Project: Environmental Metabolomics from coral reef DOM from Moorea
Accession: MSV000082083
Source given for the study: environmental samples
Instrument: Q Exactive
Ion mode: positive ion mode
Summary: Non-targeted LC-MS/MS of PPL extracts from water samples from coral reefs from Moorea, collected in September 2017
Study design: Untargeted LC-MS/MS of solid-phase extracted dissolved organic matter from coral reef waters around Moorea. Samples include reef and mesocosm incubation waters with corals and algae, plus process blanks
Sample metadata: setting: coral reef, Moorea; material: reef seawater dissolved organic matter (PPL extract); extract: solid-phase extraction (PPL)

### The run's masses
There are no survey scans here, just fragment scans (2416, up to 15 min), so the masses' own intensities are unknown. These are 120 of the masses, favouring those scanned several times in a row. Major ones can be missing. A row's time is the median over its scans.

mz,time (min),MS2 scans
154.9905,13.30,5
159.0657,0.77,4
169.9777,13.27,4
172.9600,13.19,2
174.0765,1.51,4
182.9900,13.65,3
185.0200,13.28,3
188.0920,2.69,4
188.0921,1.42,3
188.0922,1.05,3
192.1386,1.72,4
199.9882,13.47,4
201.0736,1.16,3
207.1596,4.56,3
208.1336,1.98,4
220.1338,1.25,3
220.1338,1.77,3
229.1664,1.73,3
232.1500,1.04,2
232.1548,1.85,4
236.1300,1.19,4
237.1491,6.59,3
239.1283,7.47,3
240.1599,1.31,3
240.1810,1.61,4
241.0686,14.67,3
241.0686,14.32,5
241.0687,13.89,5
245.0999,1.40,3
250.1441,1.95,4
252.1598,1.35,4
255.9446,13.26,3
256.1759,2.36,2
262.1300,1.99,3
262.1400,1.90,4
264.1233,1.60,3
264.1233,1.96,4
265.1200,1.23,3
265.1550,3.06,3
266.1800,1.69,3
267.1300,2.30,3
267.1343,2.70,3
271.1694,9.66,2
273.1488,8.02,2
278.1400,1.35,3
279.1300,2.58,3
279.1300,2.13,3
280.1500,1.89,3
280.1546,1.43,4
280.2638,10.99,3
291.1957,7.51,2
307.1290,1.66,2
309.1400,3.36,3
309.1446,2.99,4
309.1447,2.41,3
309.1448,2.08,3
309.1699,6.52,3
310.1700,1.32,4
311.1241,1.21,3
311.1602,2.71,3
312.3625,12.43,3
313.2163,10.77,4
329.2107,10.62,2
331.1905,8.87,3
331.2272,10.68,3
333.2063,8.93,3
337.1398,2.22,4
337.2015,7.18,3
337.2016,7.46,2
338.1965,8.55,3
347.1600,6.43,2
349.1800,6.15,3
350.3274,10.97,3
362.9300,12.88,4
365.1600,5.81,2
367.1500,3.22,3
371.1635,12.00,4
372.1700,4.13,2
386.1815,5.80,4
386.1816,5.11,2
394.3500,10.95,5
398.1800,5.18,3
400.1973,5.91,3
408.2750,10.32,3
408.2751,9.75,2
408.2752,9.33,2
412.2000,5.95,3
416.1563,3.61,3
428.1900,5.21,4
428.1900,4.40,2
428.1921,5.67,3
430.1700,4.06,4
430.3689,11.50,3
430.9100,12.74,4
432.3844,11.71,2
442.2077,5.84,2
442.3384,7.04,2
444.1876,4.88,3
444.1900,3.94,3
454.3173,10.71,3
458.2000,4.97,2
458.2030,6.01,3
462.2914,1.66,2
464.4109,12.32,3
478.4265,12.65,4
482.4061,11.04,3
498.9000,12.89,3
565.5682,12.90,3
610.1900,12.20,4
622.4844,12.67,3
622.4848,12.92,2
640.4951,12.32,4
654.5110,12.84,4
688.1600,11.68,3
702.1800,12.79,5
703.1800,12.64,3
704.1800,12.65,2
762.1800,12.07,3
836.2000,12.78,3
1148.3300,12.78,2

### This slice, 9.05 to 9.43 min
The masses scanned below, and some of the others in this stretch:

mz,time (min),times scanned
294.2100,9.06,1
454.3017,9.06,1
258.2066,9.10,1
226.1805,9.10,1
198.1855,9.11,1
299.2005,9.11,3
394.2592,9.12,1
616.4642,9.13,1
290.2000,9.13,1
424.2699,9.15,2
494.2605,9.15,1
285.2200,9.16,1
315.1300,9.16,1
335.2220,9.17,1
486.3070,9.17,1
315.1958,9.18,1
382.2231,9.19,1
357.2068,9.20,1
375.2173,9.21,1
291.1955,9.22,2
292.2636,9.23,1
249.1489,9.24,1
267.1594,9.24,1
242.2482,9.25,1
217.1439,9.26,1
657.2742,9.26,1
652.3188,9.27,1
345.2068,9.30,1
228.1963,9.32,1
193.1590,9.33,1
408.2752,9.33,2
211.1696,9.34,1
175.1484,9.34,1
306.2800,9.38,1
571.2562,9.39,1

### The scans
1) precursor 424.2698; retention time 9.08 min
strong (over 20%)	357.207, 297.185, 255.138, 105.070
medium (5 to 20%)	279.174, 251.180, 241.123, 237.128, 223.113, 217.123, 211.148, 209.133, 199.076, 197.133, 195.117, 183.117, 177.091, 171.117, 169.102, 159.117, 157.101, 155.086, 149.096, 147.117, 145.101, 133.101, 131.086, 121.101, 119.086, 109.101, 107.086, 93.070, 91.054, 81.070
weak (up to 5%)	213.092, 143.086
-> Ion C23H38NO6+, likely [M+NH4]+ of C23H34O6; structure open.
Annotated peaks:
- 81.070 C6H9+
- 91.054 C7H7+
- 93.070 C7H9+
- 105.070 C8H9+
- 107.086 C8H11+
- 109.101 C8H13+
- 119.086 C9H11+
- 121.101 C9H13+
- 131.086 C10H11+
- 133.101 C10H13+
- 143.086 C11H11+
- 145.101 C11H13+
- 147.117 C11H15+
- 149.096 C10H13O+
- 155.086 C12H11+
- 157.101 C12H13+
- 159.117 C12H15+
- 169.102 C13H13+
- 171.117 C13H15+
- 177.091 C11H13O2+
- 183.117 C14H15+
- 195.117 C15H15+
- 197.133 C15H17+
- 199.076 C13H11O2+
- 209.133 C16H17+
- 211.148 C16H19+
- 213.092 C14H13O2+
- 217.123 C14H17O2+
- 223.113 C16H15O+
- 279.174 C20H23O+
- 297.185 C20H25O2+
- 357.207 C22H29O4+

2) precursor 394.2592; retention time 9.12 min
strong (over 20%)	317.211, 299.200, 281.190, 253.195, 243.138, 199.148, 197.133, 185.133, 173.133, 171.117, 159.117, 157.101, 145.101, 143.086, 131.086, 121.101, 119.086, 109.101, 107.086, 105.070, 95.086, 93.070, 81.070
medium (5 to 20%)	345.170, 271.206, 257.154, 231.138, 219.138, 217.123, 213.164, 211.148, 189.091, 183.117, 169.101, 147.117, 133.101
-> Ion C22H36NO5+, likely [M+NH4]+ of C22H32O5; structure open.
Annotated peaks:
- 81.070 C6H9+
- 93.070 C7H9+
- 95.086 C7H11+
- 105.070 C8H9+
- 107.086 C8H11+
- 109.101 C8H13+
- 119.086 C9H11+
- 121.101 C9H13+
- 131.086 C10H11+
- 133.101 C10H13+
- 143.086 C11H11+
- 145.101 C11H13+
- 147.117 C11H15+
- 157.101 C12H13+
- 159.117 C12H15+
- 169.101 C13H13+
- 171.117 C13H15+
- 173.133 C13H17+
- 183.117 C14H15+
- 185.133 C14H17+
- 189.091 C12H13O2+
- 197.133 C15H17+
- 199.148 C15H19+
- 211.148 C16H19+
- 213.164 C16H21+
- 217.123 C14H17O2+
- 219.138 C14H19O2+
- 231.138 C15H19O2+
- 253.195 C19H25+
- 271.206 C19H27O+
- 281.190 C20H25O+
- 299.200 C20H27O2+
- 317.211 C20H29O3+ loss of C2H7NO2

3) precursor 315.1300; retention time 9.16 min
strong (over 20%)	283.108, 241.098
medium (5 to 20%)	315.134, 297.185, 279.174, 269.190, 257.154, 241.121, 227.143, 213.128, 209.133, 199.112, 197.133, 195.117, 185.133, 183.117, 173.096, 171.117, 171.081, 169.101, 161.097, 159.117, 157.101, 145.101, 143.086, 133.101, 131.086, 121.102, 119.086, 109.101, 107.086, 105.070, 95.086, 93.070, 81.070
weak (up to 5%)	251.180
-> Fragments with one fitting formula: 159.117 C12H15+, 157.101 C12H13+, 145.101 C11H13+, 143.086 C11H11+, 133.101 C10H13+, 131.086 C10H11+, 121.102 C9H13+, 119.086 C9H11+, 109.101 C8H13+, 107.086 C8H11+, 105.070 C8H9+, 95.086 C7H11+, 93.070 C7H9+, 81.070 C6H9+. No confident formula. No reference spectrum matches.

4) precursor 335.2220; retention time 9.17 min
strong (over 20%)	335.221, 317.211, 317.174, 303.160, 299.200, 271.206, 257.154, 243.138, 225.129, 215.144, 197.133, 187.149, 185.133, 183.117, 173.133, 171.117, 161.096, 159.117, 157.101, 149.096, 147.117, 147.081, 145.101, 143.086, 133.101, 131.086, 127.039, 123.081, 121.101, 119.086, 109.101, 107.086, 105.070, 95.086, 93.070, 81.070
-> Ion C20H31O4+, likely [M+H]+ of C20H30O4; structure open.
Annotated peaks:
- 81.070 C6H9+
- 93.070 C7H9+
- 95.086 C7H11+
- 105.070 C8H9+
- 107.086 C8H11+
- 109.101 C8H13+
- 119.086 C9H11+
- 121.101 C9H13+
- 123.081 C8H11O+
- 127.039 C6H7O3+
- 131.086 C10H11+
- 133.101 C10H13+
- 143.086 C11H11+
- 145.101 C11H13+
- 147.081 C10H11O+
- 147.117 C11H15+
- 149.096 C10H13O+
- 157.101 C12H13+
- 159.117 C12H15+
- 161.096 C11H13O+
- 171.117 C13H15+
- 173.133 C13H17+
- 183.117 C14H15+
- 185.133 C14H17+
- 187.149 C14H19+
- 215.144 C15H19O+
- 257.154 C17H21O2+
- 271.206 C19H27O+ loss of CH2O2 + H2O
- 299.200 C20H27O2+ loss of 2 H2O
- 317.211 C20H29O3+ loss of H2O
- 335.221 precursor
Structure candidates for C20H30O4 [M+H]+, most likely first:
- Stachatranone C, CC1=CC(O)C(O)C(C)=CCC2(C)OC(=O)C=C(C(C)C)C2CC1, p=0.04
- trochelioid B, CC1=CCCC(C)(O)C(O)CCC(C)=CC2OC(=O)C(C)=C2CC1, p=0.03
- CC(C)C1(O)C=C2C(=O)CC3C(C)(C(=O)O)CCCC3(C)C2CC1, p=0.03
- none of these, p=0.90

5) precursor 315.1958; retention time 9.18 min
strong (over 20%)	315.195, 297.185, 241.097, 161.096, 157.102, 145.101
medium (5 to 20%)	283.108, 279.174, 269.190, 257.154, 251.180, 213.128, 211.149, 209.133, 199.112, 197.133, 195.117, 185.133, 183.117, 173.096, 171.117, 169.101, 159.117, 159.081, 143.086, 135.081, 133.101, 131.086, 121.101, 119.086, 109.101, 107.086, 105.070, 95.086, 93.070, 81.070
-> Ion formula C20H27O3+; adduct and structure open.
Annotated peaks:
- 81.070 C6H9+
- 93.070 C7H9+
- 95.086 C7H11+
- 105.070 C8H9+
- 107.086 C8H11+
- 109.101 C8H13+
- 119.086 C9H11+
- 121.101 C9H13+
- 131.086 C10H11+
- 133.101 C10H13+
- 135.081 C9H11O+
- 143.086 C11H11+
- 145.101 C11H13+
- 157.102 C12H13+
- 159.081 C11H11O+
- 159.117 C12H15+
- 161.096 C11H13O+
- 169.101 C13H13+
- 171.117 C13H15+
- 173.096 C12H13O+
- 183.117 C14H15+
- 185.133 C14H17+
- 195.117 C15H15+
- 197.133 C15H17+
- 199.112 C14H15O+
- 209.133 C16H17+
- 211.149 C16H19+
- 213.128 C15H17O+
- 251.180 C19H23+ loss of CH2O2 + H2O
- 257.154 C17H21O2+ loss of C3H6O
- 269.190 C19H25O+ loss of CH2O2
- 279.174 C20H23O+ loss of 2 H2O
- 297.185 C20H25O2+ loss of H2O
- 315.195 precursor

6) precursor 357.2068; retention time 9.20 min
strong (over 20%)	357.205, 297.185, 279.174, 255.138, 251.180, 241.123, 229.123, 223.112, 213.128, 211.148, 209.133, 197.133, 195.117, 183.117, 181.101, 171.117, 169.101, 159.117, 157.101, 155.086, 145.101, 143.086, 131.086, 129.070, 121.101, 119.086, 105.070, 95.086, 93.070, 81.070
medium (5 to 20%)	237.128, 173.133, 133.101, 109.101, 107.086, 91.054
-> Ion formula C22H29O4+; adduct and structure open.
Annotated peaks:
- 81.070 C6H9+
- 91.054 C7H7+
- 93.070 C7H9+
- 95.086 C7H11+
- 105.070 C8H9+
- 107.086 C8H11+
- 109.101 C8H13+
- 119.086 C9H11+
- 121.101 C9H13+
- 129.070 C10H9+
- 131.086 C10H11+
- 133.101 C10H13+
- 143.086 C11H11+
- 145.101 C11H13+
- 155.086 C12H11+
- 157.101 C12H13+
- 159.117 C12H15+
- 169.101 C13H13+
- 171.117 C13H15+
- 173.133 C13H17+
- 181.101 C14H13+
- 183.117 C14H15+
- 195.117 C15H15+
- 197.133 C15H17+
- 209.133 C16H17+
- 211.148 C16H19+
- 213.128 C15H17O+
- 223.112 C16H15O+
- 229.123 C15H17O2+
- 237.128 C17H17O+
- 241.123 C16H17O2+
- 251.180 C19H23+
- 255.138 C17H19O2+
- 279.174 C20H23O+ loss of C2H6O3
- 297.185 C20H25O2+ loss of C2H4O2
- 357.205 precursor

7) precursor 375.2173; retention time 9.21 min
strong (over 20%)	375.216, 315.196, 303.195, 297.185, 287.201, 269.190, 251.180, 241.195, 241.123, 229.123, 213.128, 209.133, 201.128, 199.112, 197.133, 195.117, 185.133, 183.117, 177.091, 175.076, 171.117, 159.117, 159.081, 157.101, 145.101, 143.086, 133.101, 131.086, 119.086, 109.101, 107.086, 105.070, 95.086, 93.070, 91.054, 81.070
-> Ion formula C22H31O5+; adduct and structure open.
Annotated peaks:
- 81.070 C6H9+
- 91.054 C7H7+
- 93.070 C7H9+
- 95.086 C7H11+
- 105.070 C8H9+
- 107.086 C8H11+
- 109.101 C8H13+
- 119.086 C9H11+
- 131.086 C10H11+
- 133.101 C10H13+
- 143.086 C11H11+
- 145.101 C11H13+
- 157.101 C12H13+
- 159.081 C11H11O+
- 159.117 C12H15+
- 171.117 C13H15+
- 175.076 C11H11O2+
- 177.091 C11H13O2+
- 183.117 C14H15+
- 185.133 C14H17+
- 195.117 C15H15+
- 197.133 C15H17+
- 199.112 C14H15O+
- 201.128 C14H17O+
- 209.133 C16H17+
- 213.128 C15H17O+
- 229.123 C15H17O2+
- 241.123 C16H17O2+
- 241.195 C18H25+
- 251.180 C19H23+
- 269.190 C19H25O+
- 287.201 C19H27O2+ loss of C3H4O3
- 297.185 C20H25O2+ loss of C2H6O3
- 303.195 C19H27O3+ loss of C3H4O2
- 315.196 C20H27O3+ loss of C2H4O2
- 375.216 precursor

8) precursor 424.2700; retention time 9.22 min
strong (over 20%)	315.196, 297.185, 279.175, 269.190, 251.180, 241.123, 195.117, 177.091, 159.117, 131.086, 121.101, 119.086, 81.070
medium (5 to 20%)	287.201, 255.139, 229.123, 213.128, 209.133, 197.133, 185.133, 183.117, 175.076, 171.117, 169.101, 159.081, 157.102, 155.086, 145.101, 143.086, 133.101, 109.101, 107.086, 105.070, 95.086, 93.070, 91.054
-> Ion C23H38NO6+, likely [M+NH4]+ of C23H34O6; structure open.
Annotated peaks:
- 81.070 C6H9+
- 91.054 C7H7+
- 93.070 C7H9+
- 95.086 C7H11+
- 105.070 C8H9+
- 107.086 C8H11+
- 109.101 C8H13+
- 119.086 C9H11+
- 121.101 C9H13+
- 131.086 C10H11+
- 133.101 C10H13+
- 143.086 C11H11+
- 145.101 C11H13+
- 155.086 C12H11+
- 157.102 C12H13+
- 159.081 C11H11O+
- 159.117 C12H15+
- 169.101 C13H13+
- 171.117 C13H15+
- 175.076 C11H11O2+
- 177.091 C11H13O2+
- 183.117 C14H15+
- 185.133 C14H17+
- 195.117 C15H15+
- 197.133 C15H17+
- 209.133 C16H17+
- 213.128 C15H17O+
- 229.123 C15H17O2+
- 279.175 C20H23O+
- 287.201 C19H27O2+
- 297.185 C20H25O2+
- 315.196 C20H27O3+

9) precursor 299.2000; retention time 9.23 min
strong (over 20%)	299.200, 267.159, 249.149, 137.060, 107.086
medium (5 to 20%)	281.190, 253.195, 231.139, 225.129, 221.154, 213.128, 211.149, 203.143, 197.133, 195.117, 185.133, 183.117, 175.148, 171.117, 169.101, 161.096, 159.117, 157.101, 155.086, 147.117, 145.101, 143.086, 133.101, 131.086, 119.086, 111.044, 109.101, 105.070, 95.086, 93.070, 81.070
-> Ion formula C20H27O2+; adduct and structure open.
Annotated peaks:
- 81.070 C6H9+
- 93.070 C7H9+
- 95.086 C7H11+
- 105.070 C8H9+
- 107.086 C8H11+
- 109.101 C8H13+
- 111.044 C6H7O2+
- 119.086 C9H11+
- 131.086 C10H11+
- 133.101 C10H13+
- 137.060 C8H9O2+
- 143.086 C11H11+
- 145.101 C11H13+
- 147.117 C11H15+
- 155.086 C12H11+
- 157.101 C12H13+
- 159.117 C12H15+
- 161.096 C11H13O+
- 169.101 C13H13+
- 171.117 C13H15+
- 175.148 C13H19+
- 183.117 C14H15+
- 185.133 C14H17+
- 195.117 C15H15+
- 197.133 C15H17+
- 203.143 C14H19O+ loss of C6H8O
- 211.149 C16H19+ loss of C4H8O2
- 213.128 C15H17O+ loss of C5H10O
- 221.154 C14H21O2+ loss of C6H6
- 225.129 C16H17O+ loss of C4H10O
- 231.139 C15H19O2+ loss of C5H8
- 253.195 C19H25+ loss of CH2O2
- 281.190 C20H25O+ loss of H2O
- 299.200 precursor

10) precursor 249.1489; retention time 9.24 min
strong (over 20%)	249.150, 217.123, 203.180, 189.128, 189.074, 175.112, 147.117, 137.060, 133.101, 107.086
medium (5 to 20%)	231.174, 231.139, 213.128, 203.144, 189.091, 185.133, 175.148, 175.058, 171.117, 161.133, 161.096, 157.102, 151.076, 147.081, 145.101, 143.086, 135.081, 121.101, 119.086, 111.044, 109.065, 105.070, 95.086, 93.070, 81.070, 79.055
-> Ion formula C15H21O3+; adduct and structure open.
Annotated peaks:
- 79.055 C6H7+
- 81.070 C6H9+
- 93.070 C7H9+
- 95.086 C7H11+
- 105.070 C8H9+
- 107.086 C8H11+
- 109.065 C7H9O+
- 111.044 C6H7O2+
- 119.086 C9H11+
- 121.101 C9H13+
- 133.101 C10H13+
- 135.081 C9H11O+
- 137.060 C8H9O2+
- 143.086 C11H11+
- 145.101 C11H13+
- 147.081 C10H11O+
- 147.117 C11H15+
- 151.076 C9H11O2+ loss of C6H10O
- 157.102 C12H13+ loss of C3H8O3
- 161.096 C11H13O+ loss of C4H8O2
- 161.133 C12H17+ loss of C3H4O3
- 171.117 C13H15+ loss of C2H6O3
- 175.112 C12H15O+ loss of C3H6O2
- 175.148 C13H19+ loss of C2H2O3
- 185.133 C14H17+ loss of CH2O2 + H2O
- 189.091 C12H13O2+ loss of C3H8O
- 189.128 C13H17O+ loss of C2H4O2
- 203.144 C14H19O+ loss of CH2O2
- 213.128 C15H17O+ loss of 2 H2O
- 217.123 C14H17O2+ loss of CH4O
- 231.139 C15H19O2+ loss of H2O
- 249.150 precursor

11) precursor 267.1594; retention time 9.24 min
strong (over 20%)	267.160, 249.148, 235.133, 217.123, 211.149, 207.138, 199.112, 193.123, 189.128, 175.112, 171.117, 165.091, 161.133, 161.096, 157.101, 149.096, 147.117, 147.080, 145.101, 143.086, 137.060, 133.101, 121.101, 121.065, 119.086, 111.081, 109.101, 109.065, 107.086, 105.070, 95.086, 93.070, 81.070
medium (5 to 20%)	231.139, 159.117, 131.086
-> Ion formula C15H23O4+; adduct and structure open.
Annotated peaks:
- 81.070 C6H9+
- 93.070 C7H9+
- 95.086 C7H11+
- 105.070 C8H9+
- 107.086 C8H11+
- 109.065 C7H9O+
- 109.101 C8H13+
- 111.081 C7H11O+
- 119.086 C9H11+
- 121.065 C8H9O+
- 121.101 C9H13+
- 131.086 C10H11+
- 133.101 C10H13+
- 137.060 C8H9O2+
- 143.086 C11H11+
- 145.101 C11H13+
- 147.080 C10H11O+
- 147.117 C11H15+
- 149.096 C10H13O+
- 157.101 C12H13+
- 159.117 C12H15+
- 161.096 C11H13O+
- 161.133 C12H17+
- 165.091 C10H13O2+
- 171.117 C13H15+
- 175.112 C12H15O+ loss of C3H8O3
- 189.128 C13H17O+ loss of C2H6O3
- 193.123 C12H17O2+ loss of C3H6O2
- 199.112 C14H15O+
- 207.138 C13H19O2+ loss of C2H4O2
- 217.123 C14H17O2+
- 231.139 C15H19O2+ loss of 2 H2O
- 235.133 C14H19O3+ loss of CH4O
- 249.148 C15H21O3+ loss of H2O
- 267.160 precursor

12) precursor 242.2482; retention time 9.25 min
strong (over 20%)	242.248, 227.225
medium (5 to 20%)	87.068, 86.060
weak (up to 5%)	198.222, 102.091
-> Ion formula C15H32NO+; adduct and structure open.
Annotated peaks:
- 86.060 C4H8NO+
- 102.091 C5H12NO+
- 242.248 precursor

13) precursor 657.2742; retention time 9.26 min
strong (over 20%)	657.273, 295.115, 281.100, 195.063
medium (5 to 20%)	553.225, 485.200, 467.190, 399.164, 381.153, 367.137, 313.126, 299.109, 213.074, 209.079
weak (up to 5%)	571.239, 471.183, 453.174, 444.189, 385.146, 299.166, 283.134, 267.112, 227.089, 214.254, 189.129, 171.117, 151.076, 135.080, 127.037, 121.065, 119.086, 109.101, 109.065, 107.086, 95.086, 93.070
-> Ion C29H46NaO15+, likely [M+Na]+ of C29H46O15; structure open. Class: Carboxylic acids and derivatives.
Annotated peaks:
- 109.101 C8H13+
- 195.063 C8H12NaO4+
- 209.079 C9H14NaO4+
- 213.074 C8H14NaO5+
- 227.089 C9H16NaO5+
- 281.100 C12H18NaO6+
- 295.115 C13H20NaO6+
- 299.109 C12H20NaO7+
- 299.166 C19H23O3+
- 313.126 C13H22NaO7+
- 367.137 C16H24NaO8+
- 381.153 C17H26NaO8+
- 385.146 C16H26NaO9+
- 453.174 C20H30NaO10+
- 467.190 C21H32NaO10+
- 485.200 C21H34NaO11+
- 553.225 C25H38NaO12+
- 657.273 precursor

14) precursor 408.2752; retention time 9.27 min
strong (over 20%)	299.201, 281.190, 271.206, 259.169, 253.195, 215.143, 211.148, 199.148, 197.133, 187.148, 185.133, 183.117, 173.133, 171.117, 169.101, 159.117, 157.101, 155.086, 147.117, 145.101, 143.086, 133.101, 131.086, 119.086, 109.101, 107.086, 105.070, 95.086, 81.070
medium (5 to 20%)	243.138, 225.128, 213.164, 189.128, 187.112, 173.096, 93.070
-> Ion C23H38NO5+, likely [M+NH4]+ of C23H34O5; structure open.
Annotated peaks:
- 81.070 C6H9+
- 93.070 C7H9+
- 95.086 C7H11+
- 105.070 C8H9+
- 107.086 C8H11+
- 109.101 C8H13+
- 119.086 C9H11+
- 131.086 C10H11+
- 133.101 C10H13+
- 143.086 C11H11+
- 145.101 C11H13+
- 147.117 C11H15+
- 155.086 C12H11+
- 157.101 C12H13+
- 159.117 C12H15+
- 169.101 C13H13+
- 171.117 C13H15+
- 173.096 C12H13O+
- 173.133 C13H17+
- 183.117 C14H15+
- 185.133 C14H17+
- 187.112 C13H15O+
- 187.148 C14H19+
- 189.128 C13H17O+
- 197.133 C15H17+
- 199.148 C15H19+
- 211.148 C16H19+
- 213.164 C16H21+
- 215.143 C15H19O+
- 259.169 C17H23O2+
- 271.206 C19H27O+
- 281.190 C20H25O+
- 299.201 C20H27O2+

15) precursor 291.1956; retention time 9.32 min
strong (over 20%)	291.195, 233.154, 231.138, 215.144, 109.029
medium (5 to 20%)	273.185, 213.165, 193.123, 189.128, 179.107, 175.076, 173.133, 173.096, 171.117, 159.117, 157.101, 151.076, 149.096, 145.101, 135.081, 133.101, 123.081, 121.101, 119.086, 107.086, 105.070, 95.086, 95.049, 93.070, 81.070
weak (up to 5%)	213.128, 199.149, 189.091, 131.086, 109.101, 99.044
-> Ion formula C18H27O3+; adduct and structure open.
Annotated peaks:
- 81.070 C6H9+
- 93.070 C7H9+
- 95.049 C6H7O+
- 95.086 C7H11+
- 99.044 C5H7O2+
- 105.070 C8H9+
- 107.086 C8H11+
- 109.029 C6H5O2+
- 109.101 C8H13+
- 119.086 C9H11+
- 121.101 C9H13+
- 123.081 C8H11O+
- 131.086 C10H11+
- 133.101 C10H13+
- 135.081 C9H11O+
- 145.101 C11H13+
- 149.096 C10H13O+
- 151.076 C9H11O2+
- 157.101 C12H13+
- 159.117 C12H15+
- 171.117 C13H15+
- 173.096 C12H13O+
- 173.133 C13H17+
- 175.076 C11H11O2+
- 179.107 C11H15O2+
- 189.091 C12H13O2+
- 189.128 C13H17O+
- 193.123 C12H17O2+ loss of C6H10O
- 199.149 C15H19+ loss of C3H8O3
- 213.128 C15H17O+
- 213.165 C16H21+ loss of C2H6O3
- 215.144 C15H19O+ loss of C3H8O2
- 231.138 C15H19O2+ loss of C3H8O
- 233.154 C15H21O2+ loss of C3H6O
- 273.185 C18H25O2+ loss of H2O
- 291.195 precursor

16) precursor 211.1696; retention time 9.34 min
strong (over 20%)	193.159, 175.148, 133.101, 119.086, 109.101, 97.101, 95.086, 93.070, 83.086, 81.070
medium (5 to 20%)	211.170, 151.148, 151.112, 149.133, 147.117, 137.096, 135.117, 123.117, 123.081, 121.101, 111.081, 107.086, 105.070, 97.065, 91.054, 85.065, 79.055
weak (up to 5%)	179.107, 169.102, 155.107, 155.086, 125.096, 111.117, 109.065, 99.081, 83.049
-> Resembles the [M+H-H2O]+ spectrum of 3-hydroxylauric acid (CCCCCCCCCC(O)CC(=O)O, m/z 199.1693); the precursor differs by +C. Ion formula C13H23O2+. The formula is firmer than the structure.
Annotated peaks:
- 79.055 C6H7+
- 81.070 C6H9+
- 83.049 C5H7O+
- 83.086 C6H11+
- 85.065 C5H9O+
- 91.054 C7H7+
- 93.070 C7H9+
- 95.086 C7H11+
- 97.065 C6H9O+
- 97.101 C7H13+
- 99.081 C6H11O+
- 105.070 C8H9+
- 107.086 C8H11+
- 109.065 C7H9O+
- 109.101 C8H13+
- 111.081 C7H11O+
- 111.117 C8H15+
- 121.101 C9H13+ loss of C4H10O2
- 123.081 C8H11O+ loss of C5H12O
- 123.117 C9H15+ loss of C4H8O2
- 125.096 C8H13O+ loss of C5H10O
- 133.101 C10H13+
- 135.117 C10H15+ loss of C3H8O2
- 137.096 C9H13O+ loss of C4H10O
- 147.117 C11H15+
- 149.133 C11H17+ loss of C2H6O2
- 151.112 C10H15O+ loss of C3H8O
- 151.148 C11H19+ loss of C2H4O2
- 155.107 C9H15O2+ loss of C4H8
- 175.148 C13H19+ loss of 2 H2O
- 193.159 C13H21O+ loss of H2O
- 211.170 precursor

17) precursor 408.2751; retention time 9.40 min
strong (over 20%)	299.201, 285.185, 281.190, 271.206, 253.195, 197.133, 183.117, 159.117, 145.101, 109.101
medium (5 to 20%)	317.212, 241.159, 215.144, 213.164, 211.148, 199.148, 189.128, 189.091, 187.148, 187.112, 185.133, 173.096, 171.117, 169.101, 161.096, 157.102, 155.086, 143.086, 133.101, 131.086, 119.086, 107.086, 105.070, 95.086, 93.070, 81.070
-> Ion C23H38NO5+, likely [M+NH4]+ of C23H34O5; structure open.
Annotated peaks:
- 81.070 C6H9+
- 93.070 C7H9+
- 95.086 C7H11+
- 105.070 C8H9+
- 107.086 C8H11+
- 109.101 C8H13+
- 119.086 C9H11+
- 131.086 C10H11+
- 133.101 C10H13+
- 143.086 C11H11+
- 145.101 C11H13+
- 155.086 C12H11+
- 157.102 C12H13+
- 159.117 C12H15+
- 161.096 C11H13O+
- 169.101 C13H13+
- 171.117 C13H15+
- 173.096 C12H13O+
- 183.117 C14H15+
- 185.133 C14H17+
- 187.112 C13H15O+
- 187.148 C14H19+
- 189.091 C12H13O2+
- 189.128 C13H17O+
- 197.133 C15H17+
- 199.148 C15H19+
- 211.148 C16H19+
- 213.164 C16H21+
- 215.144 C15H19O+
- 271.206 C19H27O+
- 281.190 C20H25O+
- 299.201 C20H27O2+
- 317.212 C20H29O3+ loss of C3H9NO2

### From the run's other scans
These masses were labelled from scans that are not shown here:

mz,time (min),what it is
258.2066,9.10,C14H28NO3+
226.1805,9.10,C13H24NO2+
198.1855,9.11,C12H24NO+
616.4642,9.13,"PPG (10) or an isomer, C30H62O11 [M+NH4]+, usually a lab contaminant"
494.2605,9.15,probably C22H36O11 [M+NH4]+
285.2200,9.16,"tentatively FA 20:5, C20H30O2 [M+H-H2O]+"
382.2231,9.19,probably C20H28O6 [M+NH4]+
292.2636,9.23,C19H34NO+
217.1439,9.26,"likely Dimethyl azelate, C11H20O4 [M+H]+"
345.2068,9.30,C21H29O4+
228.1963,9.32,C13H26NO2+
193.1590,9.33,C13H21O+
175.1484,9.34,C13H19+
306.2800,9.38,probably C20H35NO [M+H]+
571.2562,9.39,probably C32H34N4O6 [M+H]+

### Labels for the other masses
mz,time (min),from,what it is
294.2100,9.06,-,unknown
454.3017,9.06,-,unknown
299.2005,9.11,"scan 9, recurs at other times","C20H27O2+ (perhaps background, or a peak's tail)"
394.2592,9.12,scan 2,probably C22H32O5 [M+NH4]+
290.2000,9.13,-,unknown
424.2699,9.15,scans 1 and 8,probably C23H34O6 [M+NH4]+
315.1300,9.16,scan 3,unknown
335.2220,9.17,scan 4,probably C20H30O4 [M+H]+
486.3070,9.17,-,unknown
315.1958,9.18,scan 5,C20H27O3+
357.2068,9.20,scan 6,C22H29O4+
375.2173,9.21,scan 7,C22H31O5+
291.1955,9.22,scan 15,C18H27O3+
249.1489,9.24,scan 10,C15H21O3+
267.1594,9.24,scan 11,C15H23O4+
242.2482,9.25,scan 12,C15H32NO+
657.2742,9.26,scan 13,probably C29H46O15 [M+Na]+
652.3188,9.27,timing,probably [M+NH4]+ of the molecule that gives 657.2742 (C29H46O15)
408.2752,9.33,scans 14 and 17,probably C23H34O5 [M+NH4]+
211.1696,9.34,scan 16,C13H23O2+

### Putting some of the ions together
- At 9.26 min, 2 masses probably come from one molecule, C29H46O15: 657.2742 [M+Na]+ and 652.3188 [M+NH4]+.